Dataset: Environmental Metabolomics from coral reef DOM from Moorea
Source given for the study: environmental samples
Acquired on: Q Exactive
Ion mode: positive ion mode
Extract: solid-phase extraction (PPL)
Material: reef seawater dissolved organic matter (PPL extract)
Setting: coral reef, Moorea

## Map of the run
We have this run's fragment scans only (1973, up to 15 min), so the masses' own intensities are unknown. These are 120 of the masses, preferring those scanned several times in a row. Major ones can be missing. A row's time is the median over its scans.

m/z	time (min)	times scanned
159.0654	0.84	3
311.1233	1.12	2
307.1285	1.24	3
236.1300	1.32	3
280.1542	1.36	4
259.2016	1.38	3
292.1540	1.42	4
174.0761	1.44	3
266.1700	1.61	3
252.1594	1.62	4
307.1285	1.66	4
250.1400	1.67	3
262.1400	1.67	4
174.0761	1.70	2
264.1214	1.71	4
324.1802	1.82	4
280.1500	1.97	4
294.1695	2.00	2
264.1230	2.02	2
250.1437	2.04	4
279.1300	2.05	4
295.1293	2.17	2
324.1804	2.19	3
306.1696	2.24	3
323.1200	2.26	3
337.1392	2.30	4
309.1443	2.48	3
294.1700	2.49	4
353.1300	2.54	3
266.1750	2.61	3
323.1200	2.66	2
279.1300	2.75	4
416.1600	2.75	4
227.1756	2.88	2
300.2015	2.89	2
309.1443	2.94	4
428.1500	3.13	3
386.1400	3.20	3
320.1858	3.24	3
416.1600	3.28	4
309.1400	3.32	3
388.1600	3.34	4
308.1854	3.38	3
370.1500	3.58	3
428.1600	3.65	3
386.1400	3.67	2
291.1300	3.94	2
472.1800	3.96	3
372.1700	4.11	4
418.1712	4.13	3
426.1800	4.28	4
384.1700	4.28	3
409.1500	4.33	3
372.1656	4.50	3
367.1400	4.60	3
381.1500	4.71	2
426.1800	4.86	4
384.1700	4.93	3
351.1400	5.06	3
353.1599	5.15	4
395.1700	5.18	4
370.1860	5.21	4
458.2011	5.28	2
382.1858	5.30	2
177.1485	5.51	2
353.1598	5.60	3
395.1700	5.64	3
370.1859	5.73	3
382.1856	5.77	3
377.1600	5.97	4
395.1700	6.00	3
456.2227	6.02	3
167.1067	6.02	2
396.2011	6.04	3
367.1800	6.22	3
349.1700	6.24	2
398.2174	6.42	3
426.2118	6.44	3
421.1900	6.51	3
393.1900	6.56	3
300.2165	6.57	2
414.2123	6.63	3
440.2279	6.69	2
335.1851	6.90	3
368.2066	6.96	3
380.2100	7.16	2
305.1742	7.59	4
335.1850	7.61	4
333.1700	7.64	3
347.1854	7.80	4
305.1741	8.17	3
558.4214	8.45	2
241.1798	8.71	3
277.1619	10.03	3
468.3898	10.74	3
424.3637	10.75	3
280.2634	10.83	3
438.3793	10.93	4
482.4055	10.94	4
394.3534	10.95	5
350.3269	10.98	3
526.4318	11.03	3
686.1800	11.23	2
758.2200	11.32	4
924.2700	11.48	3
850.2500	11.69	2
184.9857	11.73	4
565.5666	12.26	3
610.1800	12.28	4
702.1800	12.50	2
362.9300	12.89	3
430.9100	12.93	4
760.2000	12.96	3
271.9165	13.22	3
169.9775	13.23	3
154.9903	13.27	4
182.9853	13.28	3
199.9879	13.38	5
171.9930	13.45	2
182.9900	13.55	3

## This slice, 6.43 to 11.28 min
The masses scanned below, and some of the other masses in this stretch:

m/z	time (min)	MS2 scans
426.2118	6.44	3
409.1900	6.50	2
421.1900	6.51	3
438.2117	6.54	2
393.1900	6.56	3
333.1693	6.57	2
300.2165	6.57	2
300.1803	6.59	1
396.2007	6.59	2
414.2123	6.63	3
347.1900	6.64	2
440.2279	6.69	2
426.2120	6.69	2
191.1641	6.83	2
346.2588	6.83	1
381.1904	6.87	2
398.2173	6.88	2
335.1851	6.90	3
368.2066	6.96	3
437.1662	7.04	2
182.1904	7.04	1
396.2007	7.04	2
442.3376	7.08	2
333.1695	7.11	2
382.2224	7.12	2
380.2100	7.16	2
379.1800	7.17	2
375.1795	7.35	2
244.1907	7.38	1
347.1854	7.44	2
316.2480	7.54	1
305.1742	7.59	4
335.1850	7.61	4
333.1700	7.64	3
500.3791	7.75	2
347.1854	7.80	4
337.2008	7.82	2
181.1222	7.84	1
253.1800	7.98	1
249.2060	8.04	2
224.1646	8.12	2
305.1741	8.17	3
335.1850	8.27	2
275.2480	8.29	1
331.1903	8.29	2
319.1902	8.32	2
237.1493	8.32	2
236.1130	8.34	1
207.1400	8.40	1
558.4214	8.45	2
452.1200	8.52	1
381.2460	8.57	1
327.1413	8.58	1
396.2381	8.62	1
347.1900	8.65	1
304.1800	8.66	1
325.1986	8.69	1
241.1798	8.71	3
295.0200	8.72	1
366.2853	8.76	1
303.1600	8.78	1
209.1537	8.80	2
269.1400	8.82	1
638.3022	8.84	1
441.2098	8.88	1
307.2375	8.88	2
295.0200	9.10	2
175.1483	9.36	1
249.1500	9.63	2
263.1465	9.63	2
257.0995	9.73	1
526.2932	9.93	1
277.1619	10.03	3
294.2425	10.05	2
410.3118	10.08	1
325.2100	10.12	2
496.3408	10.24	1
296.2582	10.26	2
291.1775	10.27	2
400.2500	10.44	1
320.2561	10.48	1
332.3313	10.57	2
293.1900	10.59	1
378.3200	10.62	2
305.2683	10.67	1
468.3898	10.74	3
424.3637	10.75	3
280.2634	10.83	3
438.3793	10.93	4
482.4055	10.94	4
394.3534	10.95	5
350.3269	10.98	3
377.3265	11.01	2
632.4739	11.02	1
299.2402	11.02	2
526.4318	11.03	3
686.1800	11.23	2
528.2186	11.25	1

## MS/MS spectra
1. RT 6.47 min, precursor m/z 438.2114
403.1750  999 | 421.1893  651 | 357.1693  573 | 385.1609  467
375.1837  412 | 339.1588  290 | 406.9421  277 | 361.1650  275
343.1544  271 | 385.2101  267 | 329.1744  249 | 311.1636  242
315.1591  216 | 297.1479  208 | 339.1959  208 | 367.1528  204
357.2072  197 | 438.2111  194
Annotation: No annotation.

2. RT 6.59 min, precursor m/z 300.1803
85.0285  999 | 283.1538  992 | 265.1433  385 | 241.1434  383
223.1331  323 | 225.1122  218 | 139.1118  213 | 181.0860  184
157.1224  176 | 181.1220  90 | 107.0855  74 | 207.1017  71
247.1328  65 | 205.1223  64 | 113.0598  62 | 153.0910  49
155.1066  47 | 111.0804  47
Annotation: Lipid: CAR 8:2;O (C15H25NO5, [M+H]+). Only the carbons, unsaturation and extra oxygens of the chain are known.
Annotated peaks: 85.0285 C4H5O2+ | 107.0855 C8H11+ | 111.0804 C7H11O+ | 113.0598 C6H9O2+ | 139.1118 C9H15O+ | 153.0910 C9H13O2+ | 155.1066 C9H15O2+ | 157.1224 C9H17O2+ | 181.0860 C10H13O3+ | 181.1220 C11H17O2+ | 205.1223 C13H17O2+ | 207.1017 C12H15O3+ | 223.1331 C13H19O3+ (C2H7NO2 lost) | 225.1122 C12H17O4+ (C3H9NO lost) | 241.1434 C13H21O4+ (C2H5NO lost) | 247.1328 C15H19O3+ (2 H2O + NH3 lost) | 265.1433 C15H21O4+ (H2O + NH3 lost) | 283.1538 C15H23O5+ (NH3 lost)

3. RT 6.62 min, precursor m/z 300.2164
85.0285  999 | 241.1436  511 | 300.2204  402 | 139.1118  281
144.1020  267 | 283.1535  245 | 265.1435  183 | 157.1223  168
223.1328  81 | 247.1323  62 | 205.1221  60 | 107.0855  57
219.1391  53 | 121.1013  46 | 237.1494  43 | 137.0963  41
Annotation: acylcarnitine; CAR 9:1; C16H29NO4; [M+H]+.
Annotated peaks: 85.0285 C4H5O2+ | 107.0855 C8H11+ | 121.1013 C9H13+ | 137.0963 C9H13O+ | 139.1118 C9H15O+ | 144.1020 C7H14NO2+ | 157.1223 C9H17O2+ | 205.1221 C13H17O2+ | 219.1391 C14H19O2+ | 223.1328 C13H19O3+ | 237.1494 C14H21O3+ | 241.1436 C13H21O4+ (C3H9N lost) | 300.2204 C16H30NO4+ (precursor)

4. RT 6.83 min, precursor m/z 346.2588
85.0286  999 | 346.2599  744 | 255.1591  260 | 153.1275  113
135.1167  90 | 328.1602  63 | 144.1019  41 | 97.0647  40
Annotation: acylcarnitine; CAR 11:0;O; C18H35NO5; [M+H]+.
Annotated peaks: 85.0286 C4H5O2+ | 97.0647 C6H9O+ | 135.1167 C10H15+ | 144.1019 C7H14NO2+ | 153.1275 C10H17O+ | 346.2599 C18H36NO5+ (precursor)

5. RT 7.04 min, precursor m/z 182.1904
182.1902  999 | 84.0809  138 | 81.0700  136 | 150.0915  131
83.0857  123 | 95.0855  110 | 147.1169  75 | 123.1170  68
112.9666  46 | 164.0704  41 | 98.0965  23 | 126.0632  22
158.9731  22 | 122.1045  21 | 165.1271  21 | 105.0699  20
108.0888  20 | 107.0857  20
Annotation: Small ions: 123.1170 C9H15+, 98.0965 C6H12N+, 95.0855 C7H11+, 84.0809 C5H10N+, 83.0857 C6H11+, 81.0700 C6H9+. Commonly read as 84.0809 (lysine or pipecolate immonium), though other structures fit.

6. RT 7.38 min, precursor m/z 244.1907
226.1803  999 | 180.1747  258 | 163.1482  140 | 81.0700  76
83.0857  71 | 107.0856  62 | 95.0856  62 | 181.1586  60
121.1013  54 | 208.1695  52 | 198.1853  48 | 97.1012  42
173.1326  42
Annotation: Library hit: N-Undecanoylglycine; C13H25NO3; [M+H]+; CCCCCCCCCCC(=O)NCC(=O)O. Chain isomers are possible.
Annotated peaks: 81.0700 C6H9+ | 83.0857 C6H11+ | 95.0856 C7H11+ | 97.1012 C7H13+ | 107.0856 C8H11+ | 121.1013 C9H13+ | 163.1482 C12H19+ | 173.1326 C13H17+ | 180.1747 C12H22N+ (CH2O2 + H2O lost) | 181.1586 C12H21O+ (CH5NO2 lost) | 198.1853 C12H24NO+ (CH2O2 lost) | 226.1803 C13H24NO2+ (H2O lost)

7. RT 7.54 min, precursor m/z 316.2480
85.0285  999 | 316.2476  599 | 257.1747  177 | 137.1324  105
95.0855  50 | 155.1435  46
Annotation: Lipid: CAR 10:0 (C17H33NO4, [M+H]+).
Annotated peaks: 85.0285 C4H5O2+ | 95.0855 C7H11+ | 137.1324 C10H17+ | 155.1435 C10H19O+ | 257.1747 C14H25O4+ (C3H9N lost) | 316.2476 C17H34NO4+ (precursor)

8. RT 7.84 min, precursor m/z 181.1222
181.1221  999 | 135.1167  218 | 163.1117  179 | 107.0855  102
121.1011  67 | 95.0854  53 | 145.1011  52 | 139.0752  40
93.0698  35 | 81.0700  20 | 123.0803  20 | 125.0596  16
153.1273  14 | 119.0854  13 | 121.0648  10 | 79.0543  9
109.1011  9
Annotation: Dihydroactinidiolide, C11H16O2, [M+H]+, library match (level 2). SMILES C12=CC(=O)OC1(C)CCCC2(C)C Stereochemistry is not determined.
Annotated peaks: 79.0543 C6H7+ | 81.0700 C6H9+ | 93.0698 C7H9+ (C4H8O2 lost) | 95.0854 C7H11+ (C4H6O2 lost) | 107.0855 C8H11+ (C3H6O2 lost) | 109.1011 C8H13+ (C3H4O2 lost) | 119.0854 C9H11+ (C2H6O2 lost) | 121.0648 C8H9O+ (C3H8O lost) | 121.1011 C9H13+ (C2H4O2 lost) | 123.0803 C8H11O+ (C3H6O lost) | 125.0596 C7H9O2+ (C4H8 lost) | 135.1167 C10H15+ (CH2O2 lost) | 139.0752 C8H11O2+ (C3H6 lost) | 145.1011 C11H13+ (2 H2O lost) | 153.1273 C10H17O+ (CO lost) | 163.1117 C11H15O+ (H2O lost) | 181.1221 C11H17O2+ (precursor)

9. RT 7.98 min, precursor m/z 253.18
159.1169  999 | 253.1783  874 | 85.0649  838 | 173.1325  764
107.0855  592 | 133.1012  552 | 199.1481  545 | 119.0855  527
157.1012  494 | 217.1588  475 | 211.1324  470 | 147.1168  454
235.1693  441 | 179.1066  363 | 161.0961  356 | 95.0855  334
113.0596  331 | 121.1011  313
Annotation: Tentative: ilicic acid (C15H24O3, [M+H]+), C=C(C(=O)O)C1CCC2(C)CCCC(C)(O)C2C1, or a close isomer. Ambiguous: 7-methylidene-10-oxo-4-propan-2-ylundec-5-enoic acid (C=C(C=CC(CCC(=O)O)C(C)C)CCC(C)=O) fits too.
Annotated peaks: 85.0649 C5H9O+ | 95.0855 C7H11+ | 107.0855 C8H11+ | 119.0855 C9H11+ | 121.1011 C9H13+ | 133.1012 C10H13+ | 147.1168 C11H15+ | 157.1012 C12H13+ | 159.1169 C12H15+ | 173.1325 C13H17+ | 179.1066 C11H15O2+ (C4H10O lost) | 199.1481 C15H19+ (3 H2O lost) | 217.1588 C15H21O+ (2 H2O lost) | 235.1693 C15H23O2+ (H2O lost) | 253.1783 C15H25O3+ (precursor)

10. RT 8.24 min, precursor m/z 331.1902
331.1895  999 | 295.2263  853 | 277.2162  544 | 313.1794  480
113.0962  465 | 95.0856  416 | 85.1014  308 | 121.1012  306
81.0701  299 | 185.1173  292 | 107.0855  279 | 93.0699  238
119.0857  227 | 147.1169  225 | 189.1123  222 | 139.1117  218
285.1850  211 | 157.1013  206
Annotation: Small ions: 157.1013 C12H13+, 147.1169 C11H15+, 139.1117 C9H15O+, 121.1012 C9H13+, 119.0857 C9H11+, 113.0962 C7H13O+, 107.0855 C8H11+, 95.0856 C7H11+, 93.0699 C7H9+, 85.1014 C6H13+, 81.0701 C6H9+.

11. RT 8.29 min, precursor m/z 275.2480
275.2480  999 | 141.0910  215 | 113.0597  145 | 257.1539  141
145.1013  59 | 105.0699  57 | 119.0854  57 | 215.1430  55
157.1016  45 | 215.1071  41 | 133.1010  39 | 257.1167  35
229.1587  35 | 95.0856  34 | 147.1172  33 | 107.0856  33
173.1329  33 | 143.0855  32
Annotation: Small ions: 173.1329 C13H17+, 147.1172 C11H15+, 145.1013 C11H13+, 133.1010 C10H13+, 119.0854 C9H11+, 107.0856 C8H11+, 105.0699 C8H9+, 95.0856 C7H11+.

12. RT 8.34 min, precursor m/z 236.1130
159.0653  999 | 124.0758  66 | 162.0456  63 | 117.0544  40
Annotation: No annotation.

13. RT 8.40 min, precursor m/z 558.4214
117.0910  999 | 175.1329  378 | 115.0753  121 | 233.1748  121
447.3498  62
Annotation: Small ions: 117.0910 C6H13O2+, 115.0753 C6H11O2+.

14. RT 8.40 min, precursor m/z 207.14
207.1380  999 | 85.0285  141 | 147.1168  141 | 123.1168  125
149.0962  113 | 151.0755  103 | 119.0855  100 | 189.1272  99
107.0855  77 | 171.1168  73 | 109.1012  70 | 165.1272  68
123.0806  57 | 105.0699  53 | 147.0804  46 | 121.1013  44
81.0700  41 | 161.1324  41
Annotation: Small ions: 149.0962 C10H13O+, 123.0806 C8H11O+, 121.1013 C9H13+, 85.0285 C4H5O2+, 81.0700 C6H9+.

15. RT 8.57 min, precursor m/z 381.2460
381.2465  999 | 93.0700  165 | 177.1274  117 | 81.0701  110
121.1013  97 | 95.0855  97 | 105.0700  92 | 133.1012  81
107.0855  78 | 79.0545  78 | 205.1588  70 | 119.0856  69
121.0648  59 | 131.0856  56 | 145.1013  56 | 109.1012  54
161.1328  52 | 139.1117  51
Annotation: Small ions: 161.1328 C12H17+, 145.1013 C11H13+, 139.1117 C9H15O+, 133.1012 C10H13+, 131.0856 C10H11+, 121.1013 C9H13+, 121.0648 C8H9O+, 119.0856 C9H11+, 109.1012 C8H13+, 107.0855 C8H11+, 105.0700 C8H9+, 95.0855 C7H11+, 93.0700 C7H9+, 81.0701 C6H9+, 79.0545 C6H7+.

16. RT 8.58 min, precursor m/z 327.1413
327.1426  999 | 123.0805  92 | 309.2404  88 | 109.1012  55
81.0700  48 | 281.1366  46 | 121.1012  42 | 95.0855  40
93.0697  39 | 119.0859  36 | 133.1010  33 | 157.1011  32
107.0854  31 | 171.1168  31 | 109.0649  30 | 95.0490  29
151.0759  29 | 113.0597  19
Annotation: Small ions: 171.1168 C13H15+, 157.1011 C12H13+, 151.0759 C9H11O2+, 133.1010 C10H13+, 123.0805 C8H11O+, 121.1012 C9H13+, 119.0859 C9H11+, 113.0597 C6H9O2+, 109.1012 C8H13+, 109.0649 C7H9O+, 107.0854 C8H11+, 95.0855 C7H11+, 93.0697 C7H9+, 81.0700 C6H9+.

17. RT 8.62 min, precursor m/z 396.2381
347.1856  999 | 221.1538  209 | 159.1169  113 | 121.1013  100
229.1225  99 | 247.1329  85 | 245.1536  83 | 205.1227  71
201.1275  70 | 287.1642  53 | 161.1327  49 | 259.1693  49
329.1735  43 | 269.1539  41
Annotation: Small ions: 159.1169 C12H15+, 121.1013 C9H13+.

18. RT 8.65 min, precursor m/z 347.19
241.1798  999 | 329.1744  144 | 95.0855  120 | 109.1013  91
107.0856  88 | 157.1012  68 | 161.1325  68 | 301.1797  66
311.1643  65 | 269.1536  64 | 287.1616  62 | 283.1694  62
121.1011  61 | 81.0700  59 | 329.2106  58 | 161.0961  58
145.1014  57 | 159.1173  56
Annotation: Small ions: 161.1325 C12H17+, 159.1173 C12H15+, 157.1012 C12H13+, 145.1014 C11H13+, 121.1011 C9H13+, 109.1013 C8H13+, 107.0856 C8H11+, 95.0855 C7H11+, 81.0700 C6H9+.

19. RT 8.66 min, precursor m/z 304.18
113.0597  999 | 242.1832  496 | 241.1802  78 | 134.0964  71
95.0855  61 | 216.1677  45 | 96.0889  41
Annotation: Small ions: 134.0964 C9H12N+, 113.0597 C6H9O2+, 95.0855 C7H11+.

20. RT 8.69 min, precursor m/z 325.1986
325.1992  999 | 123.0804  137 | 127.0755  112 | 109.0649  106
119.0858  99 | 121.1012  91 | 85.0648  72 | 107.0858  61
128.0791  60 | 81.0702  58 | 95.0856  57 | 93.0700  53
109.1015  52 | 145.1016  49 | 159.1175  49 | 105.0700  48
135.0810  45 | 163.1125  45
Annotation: Small ions: 159.1175 C12H15+, 145.1016 C11H13+, 127.0755 C7H11O2+, 123.0804 C8H11O+, 121.1012 C9H13+, 119.0858 C9H11+, 109.1015 C8H13+, 109.0649 C7H9O+, 107.0858 C8H11+, 105.0700 C8H9+, 95.0856 C7H11+, 93.0700 C7H9+, 85.0648 C5H9O+, 81.0702 C6H9+.

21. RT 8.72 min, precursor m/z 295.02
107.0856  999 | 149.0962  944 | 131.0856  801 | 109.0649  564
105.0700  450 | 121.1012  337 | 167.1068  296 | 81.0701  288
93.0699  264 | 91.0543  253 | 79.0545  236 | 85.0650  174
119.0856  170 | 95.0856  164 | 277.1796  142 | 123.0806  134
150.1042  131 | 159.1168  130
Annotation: Small ions: 109.0649 C7H9O+, 93.0699 C7H9+, 91.0543 C7H7+, 85.0650 C5H9O+, 81.0701 C6H9+, 79.0545 C6H7+. Commonly read as 91.0543 (benzyl or tropylium), though other structures fit.

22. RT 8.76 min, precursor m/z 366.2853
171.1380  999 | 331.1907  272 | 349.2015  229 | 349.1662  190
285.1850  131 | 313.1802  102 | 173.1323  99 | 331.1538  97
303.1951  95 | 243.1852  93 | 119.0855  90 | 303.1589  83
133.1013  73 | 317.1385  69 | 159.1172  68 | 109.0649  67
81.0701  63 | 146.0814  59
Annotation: Small ions: 159.1172 C12H15+, 146.0814 C6H12NO3+, 133.1013 C10H13+, 119.0855 C9H11+, 109.0649 C7H9O+, 81.0701 C6H9+.

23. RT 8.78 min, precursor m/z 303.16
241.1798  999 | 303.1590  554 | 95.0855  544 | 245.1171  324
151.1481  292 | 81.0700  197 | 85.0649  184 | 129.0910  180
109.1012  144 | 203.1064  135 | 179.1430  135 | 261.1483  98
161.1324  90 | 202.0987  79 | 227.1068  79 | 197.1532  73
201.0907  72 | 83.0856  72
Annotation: Small ions: 161.1324 C12H17+, 151.1481 C11H19+, 129.0910 C7H13O2+, 109.1012 C8H13+, 95.0855 C7H11+, 85.0649 C5H9O+, 83.0856 C6H11+, 81.0700 C6H9+.

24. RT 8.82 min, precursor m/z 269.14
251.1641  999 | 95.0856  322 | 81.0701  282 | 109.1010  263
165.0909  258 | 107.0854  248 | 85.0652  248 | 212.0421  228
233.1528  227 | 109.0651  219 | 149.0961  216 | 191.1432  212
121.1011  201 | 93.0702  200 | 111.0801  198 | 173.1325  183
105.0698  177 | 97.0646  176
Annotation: Small ions: 173.1325 C13H17+, 149.0961 C10H13O+, 121.1011 C9H13+, 109.1010 C8H13+, 109.0651 C7H9O+, 107.0854 C8H11+, 105.0698 C8H9+, 95.0856 C7H11+, 93.0702 C7H9+, 85.0652 C5H9O+, 81.0701 C6H9+.

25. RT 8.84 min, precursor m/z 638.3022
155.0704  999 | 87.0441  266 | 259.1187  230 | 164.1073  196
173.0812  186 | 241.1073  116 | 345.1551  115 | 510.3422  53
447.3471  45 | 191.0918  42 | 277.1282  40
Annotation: Small ions: 164.1073 C10H14NO+, 155.0704 C8H11O3+, 87.0441 C4H7O2+.

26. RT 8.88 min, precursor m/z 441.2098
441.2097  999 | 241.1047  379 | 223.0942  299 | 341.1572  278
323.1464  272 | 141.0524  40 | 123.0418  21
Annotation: Not annotated.

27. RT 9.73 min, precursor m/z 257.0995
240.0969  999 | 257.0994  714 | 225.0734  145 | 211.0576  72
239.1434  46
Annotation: No annotation.

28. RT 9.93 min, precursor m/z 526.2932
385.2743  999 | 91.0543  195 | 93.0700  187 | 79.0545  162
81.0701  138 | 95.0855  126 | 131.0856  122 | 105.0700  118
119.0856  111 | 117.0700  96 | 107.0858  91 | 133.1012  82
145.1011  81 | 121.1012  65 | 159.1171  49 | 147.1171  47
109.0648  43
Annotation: [M+H]+ of LPE 22:6, C27H44NO7P (rule-based lipid annotation).
Annotated peaks: 79.0545 C6H7+ | 81.0701 C6H9+ | 91.0543 C7H7+ | 93.0700 C7H9+ | 95.0855 C7H11+ | 105.0700 C8H9+ | 107.0858 C8H11+ | 109.0648 C7H9O+ | 117.0700 C9H9+ | 119.0856 C9H11+ | 121.1012 C9H13+ | 131.0856 C10H11+ | 133.1012 C10H13+ | 145.1011 C11H13+ | 147.1171 C11H15+ | 159.1171 C12H15+ | 385.2743 C25H37O3+

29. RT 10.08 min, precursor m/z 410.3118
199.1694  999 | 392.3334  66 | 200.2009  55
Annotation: Not annotated.

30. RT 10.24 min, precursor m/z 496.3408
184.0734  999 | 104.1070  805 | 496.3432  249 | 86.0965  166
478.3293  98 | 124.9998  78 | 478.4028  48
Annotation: [M+H]+ of LPC 16:0, C24H50NO7P (rule-based lipid annotation).
Annotated peaks: 86.0965 C5H12N+ | 104.1070 C5H14NO+ | 124.9998 C2H6O4P+ | 184.0734 C5H15NO4P+ | 478.3293 C24H49NO6P+ (H2O lost) | 496.3432 C24H51NO7P+ (precursor)

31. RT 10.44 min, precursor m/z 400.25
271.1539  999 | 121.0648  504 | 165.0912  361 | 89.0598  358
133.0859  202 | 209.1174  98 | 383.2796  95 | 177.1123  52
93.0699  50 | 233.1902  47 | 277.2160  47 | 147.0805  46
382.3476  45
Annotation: Small ions: 133.0859 C6H13O3+, 121.0648 C8H9O+, 89.0598 C4H9O2+. Commonly read as 133.0859 (polyethylene glycol unit), 89.0598 (polyethylene glycol unit), though other structures fit.

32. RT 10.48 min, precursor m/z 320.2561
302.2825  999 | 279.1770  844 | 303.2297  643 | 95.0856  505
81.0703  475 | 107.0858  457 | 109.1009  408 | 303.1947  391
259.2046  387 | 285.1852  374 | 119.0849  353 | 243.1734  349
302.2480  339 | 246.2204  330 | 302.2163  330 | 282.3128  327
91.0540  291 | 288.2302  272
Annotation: Small ions: 119.0849 C9H11+, 109.1009 C8H13+, 107.0858 C8H11+, 95.0856 C7H11+, 91.0540 C7H7+, 81.0703 C6H9+. Commonly read as 91.0540 (benzyl or tropylium), though other structures fit.

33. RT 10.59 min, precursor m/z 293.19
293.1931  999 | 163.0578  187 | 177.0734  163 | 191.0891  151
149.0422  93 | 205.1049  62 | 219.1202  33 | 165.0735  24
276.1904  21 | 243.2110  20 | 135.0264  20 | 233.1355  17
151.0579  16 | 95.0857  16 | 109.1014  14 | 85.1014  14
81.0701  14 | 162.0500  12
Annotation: Small ions: 109.1014 C8H13+, 95.0857 C7H11+, 85.1014 C6H13+, 81.0701 C6H9+.

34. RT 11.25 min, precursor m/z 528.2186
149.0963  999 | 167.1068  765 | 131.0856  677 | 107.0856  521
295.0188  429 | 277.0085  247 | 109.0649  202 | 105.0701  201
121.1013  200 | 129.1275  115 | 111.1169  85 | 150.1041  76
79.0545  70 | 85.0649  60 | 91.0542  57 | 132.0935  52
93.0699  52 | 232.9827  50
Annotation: Small ions: 149.0963 C10H13O+, 131.0856 C10H11+, 129.1275 C8H17O+, 121.1013 C9H13+, 111.1169 C8H15+, 109.0649 C7H9O+, 107.0856 C8H11+, 105.0701 C8H9+, 93.0699 C7H9+, 91.0542 C7H7+, 85.0649 C5H9O+, 79.0545 C6H7+.

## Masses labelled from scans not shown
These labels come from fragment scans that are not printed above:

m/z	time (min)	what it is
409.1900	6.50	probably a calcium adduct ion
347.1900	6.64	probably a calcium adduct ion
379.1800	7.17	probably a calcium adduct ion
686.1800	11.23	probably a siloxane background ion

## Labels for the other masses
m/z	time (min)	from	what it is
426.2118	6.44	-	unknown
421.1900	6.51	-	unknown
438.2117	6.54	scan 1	unknown
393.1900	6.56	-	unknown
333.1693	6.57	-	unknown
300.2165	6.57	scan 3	CAR 9:1, C16H29NO4 [M+H]+
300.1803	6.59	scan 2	CAR 8:2;O, C15H25NO5 [M+H]+
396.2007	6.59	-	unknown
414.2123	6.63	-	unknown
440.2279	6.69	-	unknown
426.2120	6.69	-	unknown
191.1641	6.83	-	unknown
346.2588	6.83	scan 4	CAR 11:0;O, C18H35NO5 [M+H]+
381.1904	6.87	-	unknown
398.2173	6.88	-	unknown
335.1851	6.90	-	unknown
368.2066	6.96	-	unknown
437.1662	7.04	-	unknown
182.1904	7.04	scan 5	unknown
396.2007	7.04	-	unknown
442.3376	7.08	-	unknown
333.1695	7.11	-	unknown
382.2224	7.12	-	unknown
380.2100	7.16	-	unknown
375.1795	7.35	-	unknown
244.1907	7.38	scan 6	putatively N-Undecanoylglycine or an isomer, C13H25NO3 [M+H]+
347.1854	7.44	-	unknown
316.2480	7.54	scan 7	CAR 10:0, C17H33NO4 [M+H]+
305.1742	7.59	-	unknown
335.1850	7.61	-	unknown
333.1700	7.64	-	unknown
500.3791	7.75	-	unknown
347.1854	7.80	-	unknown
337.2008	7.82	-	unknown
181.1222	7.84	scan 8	putatively Dihydroactinidiolide, C11H16O2 [M+H]+
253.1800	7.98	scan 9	tentatively ilicic acid or an isomer, C15H24O3 [M+H]+
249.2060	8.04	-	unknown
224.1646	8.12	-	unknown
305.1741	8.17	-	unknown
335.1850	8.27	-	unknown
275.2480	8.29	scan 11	unknown
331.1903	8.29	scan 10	unknown
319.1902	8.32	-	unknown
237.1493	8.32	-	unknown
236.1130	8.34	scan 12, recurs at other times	unknown (perhaps background, or a peak's tail)
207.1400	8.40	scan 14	unknown
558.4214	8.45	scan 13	unknown
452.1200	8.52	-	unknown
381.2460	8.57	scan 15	unknown
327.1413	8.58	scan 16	unknown
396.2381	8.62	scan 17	unknown
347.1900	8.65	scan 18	unknown
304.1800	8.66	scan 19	unknown
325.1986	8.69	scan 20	unknown
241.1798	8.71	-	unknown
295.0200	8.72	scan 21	unknown
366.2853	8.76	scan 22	unknown
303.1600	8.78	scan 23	unknown
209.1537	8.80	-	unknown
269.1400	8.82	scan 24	unknown
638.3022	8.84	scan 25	unknown
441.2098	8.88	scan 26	unknown
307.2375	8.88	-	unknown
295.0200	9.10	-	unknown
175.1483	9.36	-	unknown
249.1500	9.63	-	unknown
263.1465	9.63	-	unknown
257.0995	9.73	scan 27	unknown
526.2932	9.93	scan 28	LPE 22:6, C27H44NO7P [M+H]+
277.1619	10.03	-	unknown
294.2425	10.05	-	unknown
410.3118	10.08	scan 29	unknown
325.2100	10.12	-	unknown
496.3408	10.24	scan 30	LPC 16:0, C24H50NO7P [M+H]+
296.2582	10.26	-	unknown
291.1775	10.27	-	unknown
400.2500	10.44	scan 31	unknown
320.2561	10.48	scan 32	unknown
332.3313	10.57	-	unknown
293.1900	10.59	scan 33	unknown
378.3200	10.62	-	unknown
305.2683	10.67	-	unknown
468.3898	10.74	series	probably an ethoxylated polymer, one of a series with steps of C2H4O
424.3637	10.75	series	probably an ethoxylated polymer, one of a series with steps of C2H4O
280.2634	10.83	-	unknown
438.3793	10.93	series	probably an ethoxylated polymer, one of a series with steps of C2H4O
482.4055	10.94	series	probably an ethoxylated polymer, one of a series with steps of C2H4O
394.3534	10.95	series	probably an ethoxylated polymer, one of a series with steps of C2H4O
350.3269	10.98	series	probably an ethoxylated polymer, one of a series with steps of C2H4O
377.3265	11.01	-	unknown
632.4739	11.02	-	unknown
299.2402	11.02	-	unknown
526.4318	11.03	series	probably an ethoxylated polymer, one of a series with steps of C2H4O
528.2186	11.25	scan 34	unknown